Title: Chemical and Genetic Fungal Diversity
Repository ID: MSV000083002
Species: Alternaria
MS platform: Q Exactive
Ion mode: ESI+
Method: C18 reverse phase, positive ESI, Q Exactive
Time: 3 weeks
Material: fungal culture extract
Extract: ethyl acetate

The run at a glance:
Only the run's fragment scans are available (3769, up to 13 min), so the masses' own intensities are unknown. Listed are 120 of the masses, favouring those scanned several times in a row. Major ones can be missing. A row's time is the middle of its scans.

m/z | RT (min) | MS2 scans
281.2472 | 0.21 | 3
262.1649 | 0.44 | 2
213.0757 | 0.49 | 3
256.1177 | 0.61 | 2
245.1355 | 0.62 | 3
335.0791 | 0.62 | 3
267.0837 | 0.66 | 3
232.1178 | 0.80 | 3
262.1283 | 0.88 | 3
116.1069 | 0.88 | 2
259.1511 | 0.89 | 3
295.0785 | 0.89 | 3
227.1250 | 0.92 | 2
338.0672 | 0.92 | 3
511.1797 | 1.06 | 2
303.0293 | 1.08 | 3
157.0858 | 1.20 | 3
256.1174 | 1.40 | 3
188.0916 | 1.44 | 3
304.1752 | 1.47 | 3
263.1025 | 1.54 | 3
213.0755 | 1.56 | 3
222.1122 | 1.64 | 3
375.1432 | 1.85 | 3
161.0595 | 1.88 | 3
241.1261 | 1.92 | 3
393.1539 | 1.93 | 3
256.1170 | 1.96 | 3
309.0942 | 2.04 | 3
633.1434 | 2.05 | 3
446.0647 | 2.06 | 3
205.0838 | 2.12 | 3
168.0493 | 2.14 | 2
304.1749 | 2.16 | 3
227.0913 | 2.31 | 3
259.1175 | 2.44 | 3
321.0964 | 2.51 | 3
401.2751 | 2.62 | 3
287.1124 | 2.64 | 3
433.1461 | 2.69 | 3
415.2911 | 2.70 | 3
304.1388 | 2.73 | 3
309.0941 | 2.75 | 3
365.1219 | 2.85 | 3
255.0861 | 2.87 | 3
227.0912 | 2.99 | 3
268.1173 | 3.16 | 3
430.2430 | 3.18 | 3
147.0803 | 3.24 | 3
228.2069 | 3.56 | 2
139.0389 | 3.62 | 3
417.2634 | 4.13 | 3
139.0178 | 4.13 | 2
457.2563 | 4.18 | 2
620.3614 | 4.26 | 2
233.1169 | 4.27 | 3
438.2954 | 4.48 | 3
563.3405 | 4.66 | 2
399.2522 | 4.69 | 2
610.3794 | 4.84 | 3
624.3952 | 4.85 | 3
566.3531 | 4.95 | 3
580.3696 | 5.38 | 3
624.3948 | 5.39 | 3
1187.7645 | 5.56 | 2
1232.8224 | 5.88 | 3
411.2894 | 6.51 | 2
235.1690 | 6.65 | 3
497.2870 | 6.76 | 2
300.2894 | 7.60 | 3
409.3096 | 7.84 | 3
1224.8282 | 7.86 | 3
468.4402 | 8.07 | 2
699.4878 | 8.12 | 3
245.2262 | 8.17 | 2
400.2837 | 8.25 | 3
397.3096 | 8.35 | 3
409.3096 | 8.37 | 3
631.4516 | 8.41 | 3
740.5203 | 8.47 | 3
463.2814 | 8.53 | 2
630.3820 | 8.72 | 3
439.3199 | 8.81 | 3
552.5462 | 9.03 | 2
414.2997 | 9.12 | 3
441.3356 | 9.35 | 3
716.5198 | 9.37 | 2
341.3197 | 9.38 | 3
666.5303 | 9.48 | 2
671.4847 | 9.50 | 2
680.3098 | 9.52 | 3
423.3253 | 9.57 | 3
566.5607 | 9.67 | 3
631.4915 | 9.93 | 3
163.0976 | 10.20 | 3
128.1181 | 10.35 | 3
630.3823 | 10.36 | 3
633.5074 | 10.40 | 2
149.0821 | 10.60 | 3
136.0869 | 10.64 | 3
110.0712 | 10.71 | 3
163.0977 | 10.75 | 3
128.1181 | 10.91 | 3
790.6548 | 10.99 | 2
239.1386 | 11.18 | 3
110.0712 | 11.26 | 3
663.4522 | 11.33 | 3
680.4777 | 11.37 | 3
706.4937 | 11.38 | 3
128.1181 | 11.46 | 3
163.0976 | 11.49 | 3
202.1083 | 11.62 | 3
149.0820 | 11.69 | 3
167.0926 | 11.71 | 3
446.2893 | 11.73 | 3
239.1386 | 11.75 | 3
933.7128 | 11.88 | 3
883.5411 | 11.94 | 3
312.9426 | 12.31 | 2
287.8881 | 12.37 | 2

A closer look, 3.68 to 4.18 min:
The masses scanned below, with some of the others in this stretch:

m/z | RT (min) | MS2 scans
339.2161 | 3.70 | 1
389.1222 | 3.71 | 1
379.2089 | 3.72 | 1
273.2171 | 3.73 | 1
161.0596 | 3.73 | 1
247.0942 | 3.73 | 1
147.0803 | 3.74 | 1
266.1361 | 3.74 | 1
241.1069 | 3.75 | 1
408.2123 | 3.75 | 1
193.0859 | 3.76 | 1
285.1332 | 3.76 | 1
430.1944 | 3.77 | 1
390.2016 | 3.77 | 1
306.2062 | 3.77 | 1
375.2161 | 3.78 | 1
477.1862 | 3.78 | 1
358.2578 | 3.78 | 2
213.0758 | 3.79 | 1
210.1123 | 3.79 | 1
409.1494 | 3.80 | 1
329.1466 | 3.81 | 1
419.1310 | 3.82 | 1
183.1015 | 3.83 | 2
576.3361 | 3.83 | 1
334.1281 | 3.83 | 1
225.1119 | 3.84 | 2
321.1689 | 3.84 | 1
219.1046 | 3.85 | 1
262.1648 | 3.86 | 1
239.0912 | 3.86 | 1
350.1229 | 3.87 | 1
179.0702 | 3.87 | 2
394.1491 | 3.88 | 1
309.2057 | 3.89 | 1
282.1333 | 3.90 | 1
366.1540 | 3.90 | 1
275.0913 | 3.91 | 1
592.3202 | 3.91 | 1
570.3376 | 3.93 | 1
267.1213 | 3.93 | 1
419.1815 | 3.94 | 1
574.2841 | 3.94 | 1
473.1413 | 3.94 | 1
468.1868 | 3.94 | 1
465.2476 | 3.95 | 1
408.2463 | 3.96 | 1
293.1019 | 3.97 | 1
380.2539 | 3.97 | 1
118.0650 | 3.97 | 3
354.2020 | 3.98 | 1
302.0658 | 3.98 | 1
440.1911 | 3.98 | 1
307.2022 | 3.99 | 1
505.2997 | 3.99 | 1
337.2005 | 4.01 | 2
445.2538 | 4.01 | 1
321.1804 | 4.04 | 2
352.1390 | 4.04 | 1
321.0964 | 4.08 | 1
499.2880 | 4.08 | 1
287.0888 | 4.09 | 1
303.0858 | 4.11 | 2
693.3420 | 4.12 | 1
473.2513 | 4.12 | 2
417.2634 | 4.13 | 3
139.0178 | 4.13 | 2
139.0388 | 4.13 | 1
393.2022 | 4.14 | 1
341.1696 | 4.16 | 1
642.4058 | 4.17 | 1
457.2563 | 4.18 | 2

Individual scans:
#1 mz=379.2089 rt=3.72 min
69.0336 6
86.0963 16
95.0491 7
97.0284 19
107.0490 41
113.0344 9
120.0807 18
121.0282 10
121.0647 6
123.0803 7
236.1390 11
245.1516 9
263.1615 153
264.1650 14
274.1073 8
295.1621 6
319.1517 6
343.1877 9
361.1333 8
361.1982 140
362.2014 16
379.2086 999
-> Precursor loses H2O to 361.1982. Tentative formulas, best first: C17H27N6O4+ 0.54. If right, neutral C17H26N6O4, [M+H]+. If C17H27N6O4+: assigned ions: 361.1982 C17H25N6O3+, 343.1877 C17H23N6O2+, 263.1615 C12H19N6O+, 245.1516 C12H17N6+, 236.1390 C12H18N3O2+, 123.0803 C8H11O+, 121.0282 C7H5O2+, 120.0807 C8H10N+, 113.0344 C4H5N2O2+, 107.0490 C7H7O+, 97.0284 C5H5O2+, 95.0491 C6H7O+, 86.0963 C5H12N+, 69.0336 C4H5O+. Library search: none.

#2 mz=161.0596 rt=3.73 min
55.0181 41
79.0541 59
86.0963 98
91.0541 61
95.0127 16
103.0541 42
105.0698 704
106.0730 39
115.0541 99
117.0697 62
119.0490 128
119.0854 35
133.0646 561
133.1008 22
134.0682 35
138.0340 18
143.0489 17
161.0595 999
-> Precursor loses CO to 133.0646, C2H2O to 119.0490, CH2O2 to 115.0541. Low-mass fragments fit 117.0697 C9H9+, 115.0541 C9H7+, 105.0698 C8H9+, 103.0541 C8H7+, 91.0541 C7H7+, 86.0963 C5H12N+, 79.0541 C6H7+, 55.0181 C3H3O+. Formula: undetermined. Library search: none.

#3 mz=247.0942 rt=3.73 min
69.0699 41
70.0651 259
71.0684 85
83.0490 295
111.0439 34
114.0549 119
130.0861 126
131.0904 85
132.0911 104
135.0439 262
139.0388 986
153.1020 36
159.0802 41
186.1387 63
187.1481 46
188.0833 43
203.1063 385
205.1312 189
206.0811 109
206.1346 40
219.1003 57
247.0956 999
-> Low-mass fragments fit 139.0388 C7H7O3+, 130.0861 C6H12NO2+, 114.0549 C5H8NO2+, 83.0490 C5H7O+, 70.0651 C4H8N+. Possible markers: 70.0651 (proline immonium). Formula: undetermined. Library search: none.

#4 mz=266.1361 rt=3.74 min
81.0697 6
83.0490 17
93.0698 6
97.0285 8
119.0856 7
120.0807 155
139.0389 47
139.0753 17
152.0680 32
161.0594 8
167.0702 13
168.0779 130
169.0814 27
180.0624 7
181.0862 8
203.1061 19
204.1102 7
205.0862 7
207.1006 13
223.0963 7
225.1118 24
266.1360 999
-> C12H21NNaO4+; most likely C12H21NO4 as [M+Na]+. No structure assigned. This ion alone may not settle the call. (p = 0.74).
Assigned peaks: 266.1360 C12H21NNaO4+ precursor | 225.1118 C12H17O4+ | 207.1006 C12H15O3+ | 181.0862 C10H13O3+ | 180.0624 C7H11NNaO3+ loss of C5H10O | 167.0702 C9H11O3+ | 161.0594 C10H9O2+ | 152.0680 C6H11NNaO2+ | 139.0753 C8H11O2+ | 139.0389 C7H7O3+ | 120.0807 C8H10N+ | 119.0856 C9H11+ | 97.0285 C5H5O2+ | 93.0698 C7H9+ | 83.0490 C5H7O+

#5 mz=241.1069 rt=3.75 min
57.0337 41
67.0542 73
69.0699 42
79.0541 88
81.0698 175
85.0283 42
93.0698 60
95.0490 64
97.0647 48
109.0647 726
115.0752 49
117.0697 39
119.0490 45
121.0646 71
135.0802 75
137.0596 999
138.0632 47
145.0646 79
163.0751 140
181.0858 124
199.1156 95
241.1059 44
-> C12H17O5+; most likely C12H16O5 as [M+H]+. No structure assigned. (p = 0.75).
Assigned peaks: 241.1059 C12H17O5+ precursor | 181.0858 C10H13O3+ loss of C2H4O2 | 163.0751 C10H11O2+ loss of C2H6O3 | 145.0646 C10H9O+ | 137.0596 C8H9O2+ | 135.0802 C9H11O+ | 121.0646 C8H9O+ | 119.0490 C8H7O+ | 115.0752 C6H11O2+ | 109.0647 C7H9O+ | 97.0647 C6H9O+ | 95.0490 C6H7O+ | 93.0698 C7H9+ | 85.0283 C4H5O2+ | 81.0698 C6H9+ | 79.0541 C6H7+ | 69.0699 C5H9+ | 67.0542 C5H7+ | 57.0337 C3H5O+

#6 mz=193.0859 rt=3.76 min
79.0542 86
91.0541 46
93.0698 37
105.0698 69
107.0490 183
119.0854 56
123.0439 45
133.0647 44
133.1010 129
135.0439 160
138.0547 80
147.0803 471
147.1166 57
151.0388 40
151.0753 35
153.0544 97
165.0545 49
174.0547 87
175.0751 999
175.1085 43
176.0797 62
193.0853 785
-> C11H13O3+; most likely C11H12O3 as [M+H]+. No structure assigned. This scan alone may not settle the call. (p = 0.89).
Assigned peaks: 193.0853 C11H13O3+ precursor | 175.0751 C11H11O2+ loss of H2O | 165.0545 C9H9O3+ loss of C2H4 | 153.0544 C8H9O3+ loss of C3H4 | 151.0388 C8H7O3+ loss of C3H6 | 147.0803 C10H11O+ loss of CH2O2 | 135.0439 C8H7O2+ loss of C3H6O | 133.0647 C9H9O+ loss of C2H4O2 | 123.0439 C7H7O2+ loss of C4H6O | 119.0854 C9H11+ loss of C2H2O3 | 107.0490 C7H7O+ loss of C4H6O2 | 105.0698 C8H9+ loss of C3H4O3 | 91.0541 C7H7+ | 79.0542 C6H7+

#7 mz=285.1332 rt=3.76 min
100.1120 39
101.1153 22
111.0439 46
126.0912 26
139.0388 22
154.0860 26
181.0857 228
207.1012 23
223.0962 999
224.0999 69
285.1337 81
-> C14H21O6+; most likely C14H20O6 as [M+H]+. No structure assigned. (p = 0.85).
Assigned peaks: 285.1337 C14H21O6+ precursor | 223.0962 C12H15O4+ loss of C2H6O2 | 181.0857 C10H13O3+ | 111.0439 C6H7O2+

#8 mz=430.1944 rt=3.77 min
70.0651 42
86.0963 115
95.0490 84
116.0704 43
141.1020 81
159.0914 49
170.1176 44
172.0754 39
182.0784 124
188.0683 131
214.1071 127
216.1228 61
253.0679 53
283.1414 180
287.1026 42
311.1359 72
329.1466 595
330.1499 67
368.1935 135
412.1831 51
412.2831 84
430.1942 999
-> C20H29N3NaO6+; most likely C20H29N3O6 as [M+Na]+. No structure assigned. This ion alone may not settle the call. (p = 0.92).
Assigned peaks: 430.1942 C20H29N3NaO6+ precursor | 412.1831 C20H27N3NaO5+ loss of H2O | 368.1935 C19H27N3NaO3+ loss of CH2O3 | 329.1466 C16H22N2NaO4+ | 311.1359 C16H20N2NaO3+ | 287.1026 C15H15N2O4+ | 283.1414 C15H20N2NaO2+ | 253.0679 C10H14NaO6+ | 216.1228 C10H18NO4+ | 214.1071 C10H16NO4+ | 188.0683 C9H11NNaO2+ | 182.0784 C7H13NNaO3+ | 172.0754 C11H10NO+ | 170.1176 C9H16NO2+ | 159.0914 C10H11N2+ | 141.1020 C7H13N2O+ | 116.0704 C5H10NO2+ | 95.0490 C6H7O+ | 86.0963 C5H12N+ | 70.0651 C4H8N+

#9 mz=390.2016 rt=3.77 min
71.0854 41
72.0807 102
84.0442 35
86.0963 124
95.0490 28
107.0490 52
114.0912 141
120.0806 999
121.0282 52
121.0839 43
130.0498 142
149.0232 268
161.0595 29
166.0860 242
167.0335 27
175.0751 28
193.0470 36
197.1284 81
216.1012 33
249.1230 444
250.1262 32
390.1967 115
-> C20H28N3O5+; most likely C20H27N3O5 as [M+H]+. No structure assigned. (p = 0.84).
Assigned peaks: 249.1230 C13H17N2O3+ | 197.1284 C10H17N2O2+ | 166.0860 C9H12NO2+ | 149.0232 C8H5O3+ | 130.0498 C5H8NO3+ | 121.0282 C7H5O2+ | 120.0806 C8H10N+ | 114.0912 C6H12NO+ | 107.0490 C7H7O+ | 86.0963 C5H12N+ | 72.0807 C4H10N+ | 71.0854 C5H11+

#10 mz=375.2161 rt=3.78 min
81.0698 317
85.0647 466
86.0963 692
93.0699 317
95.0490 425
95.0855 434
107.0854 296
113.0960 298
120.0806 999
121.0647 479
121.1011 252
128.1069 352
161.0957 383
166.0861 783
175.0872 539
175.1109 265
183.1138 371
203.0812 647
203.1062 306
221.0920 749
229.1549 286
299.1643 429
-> Low-mass fragments fit 128.1069 C7H14NO+, 121.0647 C8H9O+, 120.0806 C8H10N+, 113.0960 C7H13O+, 107.0854 C8H11+, 95.0855 C7H11+, 95.0490 C6H7O+, 93.0699 C7H9+, 86.0963 C5H12N+, 85.0647 C5H9O+, 81.0698 C6H9+. Possible markers: 120.0806 (phenylalanine immonium), 86.0963 (leucine or isoleucine immonium). Formula: undetermined. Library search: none.

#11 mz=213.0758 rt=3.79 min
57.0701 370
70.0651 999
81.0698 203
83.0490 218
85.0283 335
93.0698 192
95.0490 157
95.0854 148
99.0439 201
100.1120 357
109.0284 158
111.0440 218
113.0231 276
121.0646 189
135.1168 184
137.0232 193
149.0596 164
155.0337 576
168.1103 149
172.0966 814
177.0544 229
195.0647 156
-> Precursor loses H2O to 195.0647, 2 H2O to 177.0544, CH2O2 + H2O to 149.0596. Low-mass fragments fit 155.0337 C7H7O4+, 121.0646 C8H9O+, 113.0231 C5H5O3+, 111.0440 C6H7O2+, 109.0284 C6H5O2+, 99.0439 C5H7O2+, 95.0854 C7H11+, 95.0490 C6H7O+, 93.0698 C7H9+, 85.0283 C4H5O2+, 83.0490 C5H7O+, 81.0698 C6H9+, 70.0651 C4H8N+, 57.0701 C4H9+. Possible markers: 70.0651 (proline immonium). Formula: undetermined. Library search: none.

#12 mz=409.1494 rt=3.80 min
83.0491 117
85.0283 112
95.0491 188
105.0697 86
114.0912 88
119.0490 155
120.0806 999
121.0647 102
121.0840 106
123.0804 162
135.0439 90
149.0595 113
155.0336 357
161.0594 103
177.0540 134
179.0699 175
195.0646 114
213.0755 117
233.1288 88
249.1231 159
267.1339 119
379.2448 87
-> Low-mass fragments fit 155.0336 C7H7O4+, 123.0804 C8H11O+, 121.0647 C8H9O+, 120.0806 C8H10N+, 114.0912 C6H12NO+, 105.0697 C8H9+, 95.0491 C6H7O+, 85.0283 C4H5O2+, 83.0491 C5H7O+. Possible markers: 120.0806 (phenylalanine immonium). Tentative formulas, best first: C21H21N4O5+ 0.11. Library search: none.

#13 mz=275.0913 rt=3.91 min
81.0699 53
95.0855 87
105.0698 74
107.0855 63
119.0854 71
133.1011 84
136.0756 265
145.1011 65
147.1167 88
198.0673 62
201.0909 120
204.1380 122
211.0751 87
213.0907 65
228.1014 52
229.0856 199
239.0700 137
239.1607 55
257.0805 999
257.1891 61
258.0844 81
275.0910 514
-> The ion is C15H15O5+. This scan alone may not settle the call. (p = 0.92).
Assigned peaks: 275.0910 C15H15O5+ precursor | 257.0805 C15H13O4+ loss of H2O | 239.0700 C15H11O3+ loss of 2 H2O | 229.0856 C14H13O3+ loss of CH2O2 | 213.0907 C14H13O2+ loss of CH2O3 | 211.0751 C14H11O2+ loss of CH2O2 + H2O | 201.0909 C13H13O2+ loss of C2H2O3 | 145.1011 C11H13+ | 119.0854 C9H11+ | 107.0855 C8H11+ | 105.0698 C8H9+ | 95.0855 C7H11+ | 81.0699 C6H9+

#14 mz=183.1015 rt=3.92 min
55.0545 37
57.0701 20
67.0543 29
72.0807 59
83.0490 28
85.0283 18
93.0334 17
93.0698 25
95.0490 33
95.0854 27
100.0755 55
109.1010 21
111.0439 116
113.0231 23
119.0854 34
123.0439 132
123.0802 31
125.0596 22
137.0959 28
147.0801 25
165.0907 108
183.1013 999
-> The ion is C10H15O3+. (p = 0.98).
Assigned peaks: 183.1013 C10H15O3+ precursor | 165.0907 C10H13O2+ loss of H2O | 147.0801 C10H11O+ loss of 2 H2O | 137.0959 C9H13O+ loss of CH2O2 | 125.0596 C7H9O2+ loss of C3H6O | 123.0802 C8H11O+ loss of C2H4O2 | 123.0439 C7H7O2+ loss of C3H8O | 119.0854 C9H11+ loss of CH2O2 + H2O | 113.0231 C5H5O3+ loss of C5H10 | 111.0439 C6H7O2+ loss of C4H8O | 109.1010 C8H13+ loss of C2H2O3 | 95.0854 C7H11+ loss of C3H4O3 | 95.0490 C6H7O+ loss of C4H8O2 | 93.0698 C7H9+ loss of C3H6O3 | 93.0334 C6H5O+ loss of C4H10O2 | 85.0283 C4H5O2+ loss of C6H10O | 83.0490 C5H7O+ | 67.0543 C5H7+ | 57.0701 C4H9+ | 55.0545 C4H7+

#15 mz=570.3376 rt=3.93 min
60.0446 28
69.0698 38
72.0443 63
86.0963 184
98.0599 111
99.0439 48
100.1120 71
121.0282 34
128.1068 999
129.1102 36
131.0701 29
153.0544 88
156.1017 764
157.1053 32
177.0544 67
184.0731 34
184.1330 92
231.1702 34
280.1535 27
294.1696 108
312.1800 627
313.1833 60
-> Tentative formulas, best first: C28H48N3O9+ 0.79. If C28H48N3O9+: peaks explained: 312.1800 C16H26NO5+, 294.1696 C16H24NO4+, 184.1330 C10H18NO2+, 177.0544 C10H9O3+, 156.1017 C8H14NO2+, 153.0544 C8H9O3+, 128.1068 C7H14NO+, 100.1120 C6H14N+, 99.0439 C5H7O2+, 98.0599 C5H8NO+, 86.0963 C5H12N+, 72.0443 C3H6NO+. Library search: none.

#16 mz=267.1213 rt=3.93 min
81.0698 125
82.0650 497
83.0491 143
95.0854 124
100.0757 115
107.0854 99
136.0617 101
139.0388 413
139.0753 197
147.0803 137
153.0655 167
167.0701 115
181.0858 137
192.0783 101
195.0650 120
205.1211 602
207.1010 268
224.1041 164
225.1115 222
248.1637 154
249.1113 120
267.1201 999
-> Precursor loses H2O to 249.1113, C2H2O to 225.1115, C2H4O2 to 207.1010. Low-mass fragments fit 139.0753 C8H11O2+, 139.0388 C7H7O3+, 136.0617 C5H6N5+, 107.0854 C8H11+, 100.0757 C5H10NO+, 95.0854 C7H11+, 83.0491 C5H7O+, 82.0650 C5H8N+, 81.0698 C6H9+. Possible markers: 136.0617 (protonated adenine). Formula: undetermined. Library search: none.

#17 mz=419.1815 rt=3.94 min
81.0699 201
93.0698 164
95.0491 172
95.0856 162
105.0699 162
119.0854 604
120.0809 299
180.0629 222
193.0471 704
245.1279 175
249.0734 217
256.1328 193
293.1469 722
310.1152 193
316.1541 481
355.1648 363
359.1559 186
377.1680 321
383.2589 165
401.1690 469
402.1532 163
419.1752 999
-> Precursor loses CH2O2 + H2O to 355.1648. Low-mass fragments fit 120.0809 C8H10N+, 119.0854 C9H11+, 105.0699 C8H9+, 95.0856 C7H11+, 95.0491 C6H7O+, 93.0698 C7H9+, 81.0699 C6H9+. Possible markers: 120.0809 (phenylalanine immonium). Formula: undetermined. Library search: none.

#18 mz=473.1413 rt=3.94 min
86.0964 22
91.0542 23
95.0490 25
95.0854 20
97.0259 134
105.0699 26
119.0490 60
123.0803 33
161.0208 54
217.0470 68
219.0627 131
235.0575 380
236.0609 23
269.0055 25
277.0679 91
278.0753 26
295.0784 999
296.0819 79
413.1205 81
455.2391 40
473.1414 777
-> C22H26NaO10+; most likely C22H26O10 as [M+Na]+. No structure assigned. (p = 0.98).
Assigned peaks: 473.1414 C22H26NaO10+ precursor | 413.1205 C20H22NaO8+ loss of C2H4O2 | 295.0784 C12H16NaO7+ | 277.0679 C12H14NaO6+ | 235.0575 C10H12NaO5+ | 219.0627 C10H12NaO4+ | 217.0470 C10H10NaO4+ | 161.0208 C7H6NaO3+ | 119.0490 C8H7O+ | 97.0259 C3H6NaO2+

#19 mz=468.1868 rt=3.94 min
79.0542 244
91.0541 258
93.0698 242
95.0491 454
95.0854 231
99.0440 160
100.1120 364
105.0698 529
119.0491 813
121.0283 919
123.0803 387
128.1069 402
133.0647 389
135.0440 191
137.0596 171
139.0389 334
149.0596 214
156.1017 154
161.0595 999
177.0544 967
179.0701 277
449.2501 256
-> Elutes with scan 18, and together they fit one molecule, C22H26O10, as [M+Na]+ there and [M+NH4]+ here. The ion is then C22H30NO10+.
Assigned peaks: 179.0701 C10H11O3+ | 177.0544 C10H9O3+ | 161.0595 C10H9O2+ | 156.1017 C8H14NO2+ | 149.0596 C9H9O2+ | 139.0389 C7H7O3+ | 137.0596 C8H9O2+ | 135.0440 C8H7O2+ | 133.0647 C9H9O+ | 123.0803 C8H11O+ | 121.0283 C7H5O2+ | 119.0491 C8H7O+ | 105.0698 C8H9+ | 99.0440 C5H7O2+ | 95.0854 C7H11+ | 95.0491 C6H7O+ | 93.0698 C7H9+ | 91.0541 C7H7+ | 79.0542 C6H7+

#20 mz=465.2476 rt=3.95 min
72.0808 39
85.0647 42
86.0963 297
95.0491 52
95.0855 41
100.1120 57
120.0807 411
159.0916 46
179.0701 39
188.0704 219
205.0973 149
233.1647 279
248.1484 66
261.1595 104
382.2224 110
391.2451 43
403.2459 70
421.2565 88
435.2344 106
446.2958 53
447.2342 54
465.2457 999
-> Low-mass fragments fit 159.0916 C10H11N2+, 120.0807 C8H10N+, 100.1120 C6H14N+, 95.0855 C7H11+, 95.0491 C6H7O+, 86.0963 C5H12N+, 85.0647 C5H9O+, 72.0808 C4H10N+. Possible markers: 120.0807 (phenylalanine immonium), 86.0963 (leucine or isoleucine immonium). Formula: undetermined. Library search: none.

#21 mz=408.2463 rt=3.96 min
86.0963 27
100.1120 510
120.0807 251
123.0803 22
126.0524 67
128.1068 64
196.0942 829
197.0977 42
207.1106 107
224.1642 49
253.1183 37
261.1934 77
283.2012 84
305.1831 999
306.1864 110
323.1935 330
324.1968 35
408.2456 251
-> C19H35N3NaO5+; most likely C19H35N3O5 as [M+Na]+. No structure assigned. (p = 0.93). Likely class: Carboxylic acids and derivatives.
Assigned peaks: 408.2456 C19H35N3NaO5+ precursor | 323.1935 C15H28N2NaO4+ loss of C4H7NO | 305.1831 C15H26N2NaO3+ | 283.2012 C15H27N2O3+ | 261.1934 C14H26N2NaO+ | 224.1642 C13H22NO2+ | 207.1106 C9H16N2NaO2+ | 196.0942 C8H15NNaO3+ | 128.1068 C7H14NO+ | 126.0524 C4H9NNaO2+ | 120.0807 C8H10N+ | 100.1120 C6H14N+

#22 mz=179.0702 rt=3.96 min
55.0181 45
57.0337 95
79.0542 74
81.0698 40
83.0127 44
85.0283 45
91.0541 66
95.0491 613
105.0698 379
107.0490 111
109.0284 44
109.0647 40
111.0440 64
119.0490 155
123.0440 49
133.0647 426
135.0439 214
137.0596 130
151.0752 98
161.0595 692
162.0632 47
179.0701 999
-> The ion is C10H11O3+. (p = 1.00).
Assigned peaks: 179.0701 C10H11O3+ precursor | 161.0595 C10H9O2+ loss of H2O | 151.0752 C9H11O2+ loss of CO | 137.0596 C8H9O2+ loss of C2H2O | 135.0439 C8H7O2+ loss of C2H4O | 133.0647 C9H9O+ loss of CH2O2 | 123.0440 C7H7O2+ loss of C3H4O | 119.0490 C8H7O+ loss of C2H4O2 | 111.0440 C6H7O2+ loss of C4H4O | 109.0647 C7H9O+ loss of C3H2O2 | 109.0284 C6H5O2+ loss of C4H6O | 107.0490 C7H7O+ loss of C3H4O2 | 105.0698 C8H9+ loss of C2H2O3 | 95.0491 C6H7O+ loss of C4H4O2 | 91.0541 C7H7+ loss of C3H4O3 | 85.0283 C4H5O2+ loss of C6H6O | 83.0127 C4H3O2+ loss of C6H8O | 81.0698 C6H9+ loss of C4H2O3 | 79.0542 C6H7+ | 57.0337 C3H5O+ | 55.0181 C3H3O+

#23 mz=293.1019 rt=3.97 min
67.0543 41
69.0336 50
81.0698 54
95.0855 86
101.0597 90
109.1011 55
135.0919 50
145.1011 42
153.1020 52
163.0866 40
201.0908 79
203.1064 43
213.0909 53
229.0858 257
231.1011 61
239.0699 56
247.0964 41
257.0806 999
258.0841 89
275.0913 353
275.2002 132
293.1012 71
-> [M+H]+ of C15H16O6. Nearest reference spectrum Altenuene, COc1cc(O)c2c(c1)C1=CC(O)C(O)CC1(C)OC2=O; the fit is partial, so an isomer is as likely. Class: Benzopyrans.
Assigned peaks: 293.1012 C15H17O6+ precursor | 275.0913 C15H15O5+ loss of H2O | 257.0806 C15H13O4+ loss of 2 H2O | 239.0699 C15H11O3+ loss of 3 H2O | 231.1011 C14H15O3+ loss of CH2O3 | 229.0858 C14H13O3+ loss of CH2O2 + H2O | 213.0909 C14H13O2+ loss of CH4O4 | 203.1064 C13H15O2+ loss of C2H2O4 | 201.0908 C13H13O2+ loss of C2H4O4 | 69.0336 C4H5O+

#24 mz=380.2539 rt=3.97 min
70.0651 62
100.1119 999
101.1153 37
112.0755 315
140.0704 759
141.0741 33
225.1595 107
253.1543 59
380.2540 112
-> The ion is C20H34N3O4+. (p = 0.98).
Assigned peaks: 380.2540 C20H34N3O4+ precursor | 253.1543 C13H21N2O3+ | 225.1595 C12H21N2O2+ | 140.0704 C7H10NO2+ | 112.0755 C6H10NO+ | 100.1119 C6H14N+ | 70.0651 C4H8N+

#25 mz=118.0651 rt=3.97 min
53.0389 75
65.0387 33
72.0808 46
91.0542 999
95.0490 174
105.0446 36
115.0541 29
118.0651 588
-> The ion is C8H8N+. (p = 1.00).
Assigned peaks: 118.0651 C8H8N+ precursor | 91.0542 C7H7+ loss of HCN | 53.0389 C4H5+ loss of C4H3N

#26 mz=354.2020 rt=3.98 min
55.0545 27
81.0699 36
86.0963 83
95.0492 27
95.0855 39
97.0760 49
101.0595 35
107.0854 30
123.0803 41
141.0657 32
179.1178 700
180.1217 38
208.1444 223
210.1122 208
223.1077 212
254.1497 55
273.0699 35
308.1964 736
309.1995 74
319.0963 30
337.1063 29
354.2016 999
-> Formula only (level 4): C17H27N3O5, [M+H]+.
Assigned peaks: 354.2016 C17H28N3O5+ precursor | 308.1964 C16H26N3O3+ loss of CH2O2 | 254.1497 C12H20N3O3+ | 223.1077 C11H15N2O3+ | 210.1122 C11H16NO3+ | 208.1444 C11H18N3O+ | 179.1178 C10H15N2O+ | 141.0657 C6H9N2O2+ | 123.0803 C8H11O+ | 107.0854 C8H11+ | 101.0595 C5H9O2+ | 97.0760 C5H9N2+ | 95.0855 C7H11+ | 86.0963 C5H12N+ | 81.0699 C6H9+

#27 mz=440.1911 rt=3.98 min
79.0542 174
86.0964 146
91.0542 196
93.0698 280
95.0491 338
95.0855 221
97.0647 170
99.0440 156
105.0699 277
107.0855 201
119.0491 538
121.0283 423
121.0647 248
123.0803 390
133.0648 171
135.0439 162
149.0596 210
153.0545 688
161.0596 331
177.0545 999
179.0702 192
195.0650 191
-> C21H30NO9+; most likely C21H26O9 as [M+NH4]+. No structure assigned. (p = 0.97).
Assigned peaks: 195.0650 C10H11O4+ | 179.0702 C10H11O3+ | 177.0545 C10H9O3+ | 161.0596 C10H9O2+ | 153.0545 C8H9O3+ | 149.0596 C9H9O2+ | 135.0439 C8H7O2+ | 133.0648 C9H9O+ | 123.0803 C8H11O+ | 121.0647 C8H9O+ | 121.0283 C7H5O2+ | 119.0491 C8H7O+ | 107.0855 C8H11+ | 105.0699 C8H9+ | 99.0440 C5H7O2+ | 97.0647 C6H9O+ | 95.0855 C7H11+ | 95.0491 C6H7O+ | 93.0698 C7H9+ | 91.0542 C7H7+ | 79.0542 C6H7+

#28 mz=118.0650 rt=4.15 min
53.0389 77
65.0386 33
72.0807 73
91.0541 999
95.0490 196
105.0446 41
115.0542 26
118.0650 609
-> The ion is C8H8N+. (p = 1.00).
Assigned peaks: 118.0650 C8H8N+ precursor | 91.0541 C7H7+ loss of HCN | 53.0389 C4H5+ loss of C4H3N

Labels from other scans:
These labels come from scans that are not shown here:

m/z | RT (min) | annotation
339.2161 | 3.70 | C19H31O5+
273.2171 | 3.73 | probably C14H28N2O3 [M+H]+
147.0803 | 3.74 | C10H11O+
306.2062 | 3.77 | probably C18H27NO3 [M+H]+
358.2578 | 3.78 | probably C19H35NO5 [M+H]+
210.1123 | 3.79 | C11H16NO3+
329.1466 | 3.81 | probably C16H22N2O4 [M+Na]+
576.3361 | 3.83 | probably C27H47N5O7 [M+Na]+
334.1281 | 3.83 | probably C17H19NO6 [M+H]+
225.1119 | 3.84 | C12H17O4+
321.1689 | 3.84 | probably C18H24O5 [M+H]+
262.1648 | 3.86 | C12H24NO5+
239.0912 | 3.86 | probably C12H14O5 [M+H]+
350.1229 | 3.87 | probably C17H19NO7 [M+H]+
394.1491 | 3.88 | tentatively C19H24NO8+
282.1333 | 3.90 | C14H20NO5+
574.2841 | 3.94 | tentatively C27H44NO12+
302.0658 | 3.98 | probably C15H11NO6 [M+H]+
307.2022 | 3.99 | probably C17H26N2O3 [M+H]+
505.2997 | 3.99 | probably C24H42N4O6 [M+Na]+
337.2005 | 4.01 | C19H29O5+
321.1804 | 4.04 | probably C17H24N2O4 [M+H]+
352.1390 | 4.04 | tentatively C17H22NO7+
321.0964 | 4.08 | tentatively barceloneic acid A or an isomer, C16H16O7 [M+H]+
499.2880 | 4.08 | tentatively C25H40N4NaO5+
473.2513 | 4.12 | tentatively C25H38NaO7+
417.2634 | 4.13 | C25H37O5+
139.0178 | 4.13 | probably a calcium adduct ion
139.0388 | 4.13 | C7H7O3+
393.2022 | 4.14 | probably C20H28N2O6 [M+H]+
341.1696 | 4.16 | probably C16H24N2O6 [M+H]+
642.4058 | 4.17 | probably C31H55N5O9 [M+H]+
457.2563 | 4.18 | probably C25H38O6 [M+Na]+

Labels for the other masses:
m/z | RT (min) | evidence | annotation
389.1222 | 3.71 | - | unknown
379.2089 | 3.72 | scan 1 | unknown
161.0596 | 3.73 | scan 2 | unknown
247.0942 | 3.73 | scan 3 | unknown
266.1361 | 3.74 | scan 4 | probably C12H21NO4 [M+Na]+
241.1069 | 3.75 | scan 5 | probably C12H16O5 [M+H]+
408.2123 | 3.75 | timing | probably [M+H]+ of the molecule that gives 430.1944 (C20H29N3O6)
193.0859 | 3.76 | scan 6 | probably C11H12O3 [M+H]+
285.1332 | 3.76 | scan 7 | probably C14H20O6 [M+H]+
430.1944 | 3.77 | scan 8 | probably C20H29N3O6 [M+Na]+
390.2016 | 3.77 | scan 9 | probably C20H27N3O5 [M+H]+
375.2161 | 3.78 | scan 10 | unknown
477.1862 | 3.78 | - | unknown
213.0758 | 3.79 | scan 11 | unknown
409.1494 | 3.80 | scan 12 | unknown
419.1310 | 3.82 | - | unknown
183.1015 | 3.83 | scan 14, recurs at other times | C10H15O3+ (perhaps background, or a peak's tail)
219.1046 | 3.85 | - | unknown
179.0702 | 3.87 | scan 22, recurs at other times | C10H11O3+ (perhaps background, or a peak's tail)
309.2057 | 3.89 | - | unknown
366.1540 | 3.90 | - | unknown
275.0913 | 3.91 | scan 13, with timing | probably [M+H-H2O]+ of the molecule that gives 293.1019 (tentatively Altenuene or an isomer)
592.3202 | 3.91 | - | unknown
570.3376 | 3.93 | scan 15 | unknown
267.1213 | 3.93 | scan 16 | unknown
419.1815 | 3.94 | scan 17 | unknown
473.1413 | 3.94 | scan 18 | probably C22H26O10 [M+Na]+
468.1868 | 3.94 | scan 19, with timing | probably [M+NH4]+ of the molecule that gives 473.1413 (C22H26O10)
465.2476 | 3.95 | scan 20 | unknown
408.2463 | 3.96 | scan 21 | probably C19H35N3O5 [M+Na]+
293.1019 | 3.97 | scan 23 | tentatively Altenuene or an isomer, C15H16O6 [M+H]+
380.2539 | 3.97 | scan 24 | C20H34N3O4+
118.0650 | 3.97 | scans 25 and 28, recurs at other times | C8H8N+ (perhaps background, or a peak's tail)
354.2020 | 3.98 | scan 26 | probably C17H27N3O5 [M+H]+
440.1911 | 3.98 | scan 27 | probably C21H26O9 [M+NH4]+
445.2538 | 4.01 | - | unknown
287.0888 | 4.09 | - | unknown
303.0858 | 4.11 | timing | probably [M+H-H2O]+ of the molecule that gives 321.0964 (tentatively barceloneic acid A or an isomer)
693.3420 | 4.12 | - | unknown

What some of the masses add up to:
- At 3.77 min, 2 masses probably come from one molecule, C20H29N3O6: 430.1944 [M+Na]+ and 408.2123 [M+H]+.
- At 3.94 min, 2 masses probably come from one molecule, C22H26O10: 473.1413 [M+Na]+ and 468.1868 [M+NH4]+.
- At 3.97 min, 2 masses probably come from one molecule, tentatively Altenuene or an isomer (C15H16O6): 293.1019 [M+H]+ and 275.0913 [M+H-H2O]+.
- At 4.08 min, 2 masses probably come from one molecule, tentatively barceloneic acid A or an isomer (C16H16O7): 321.0964 [M+H]+ and 303.0858 [M+H-H2O]+.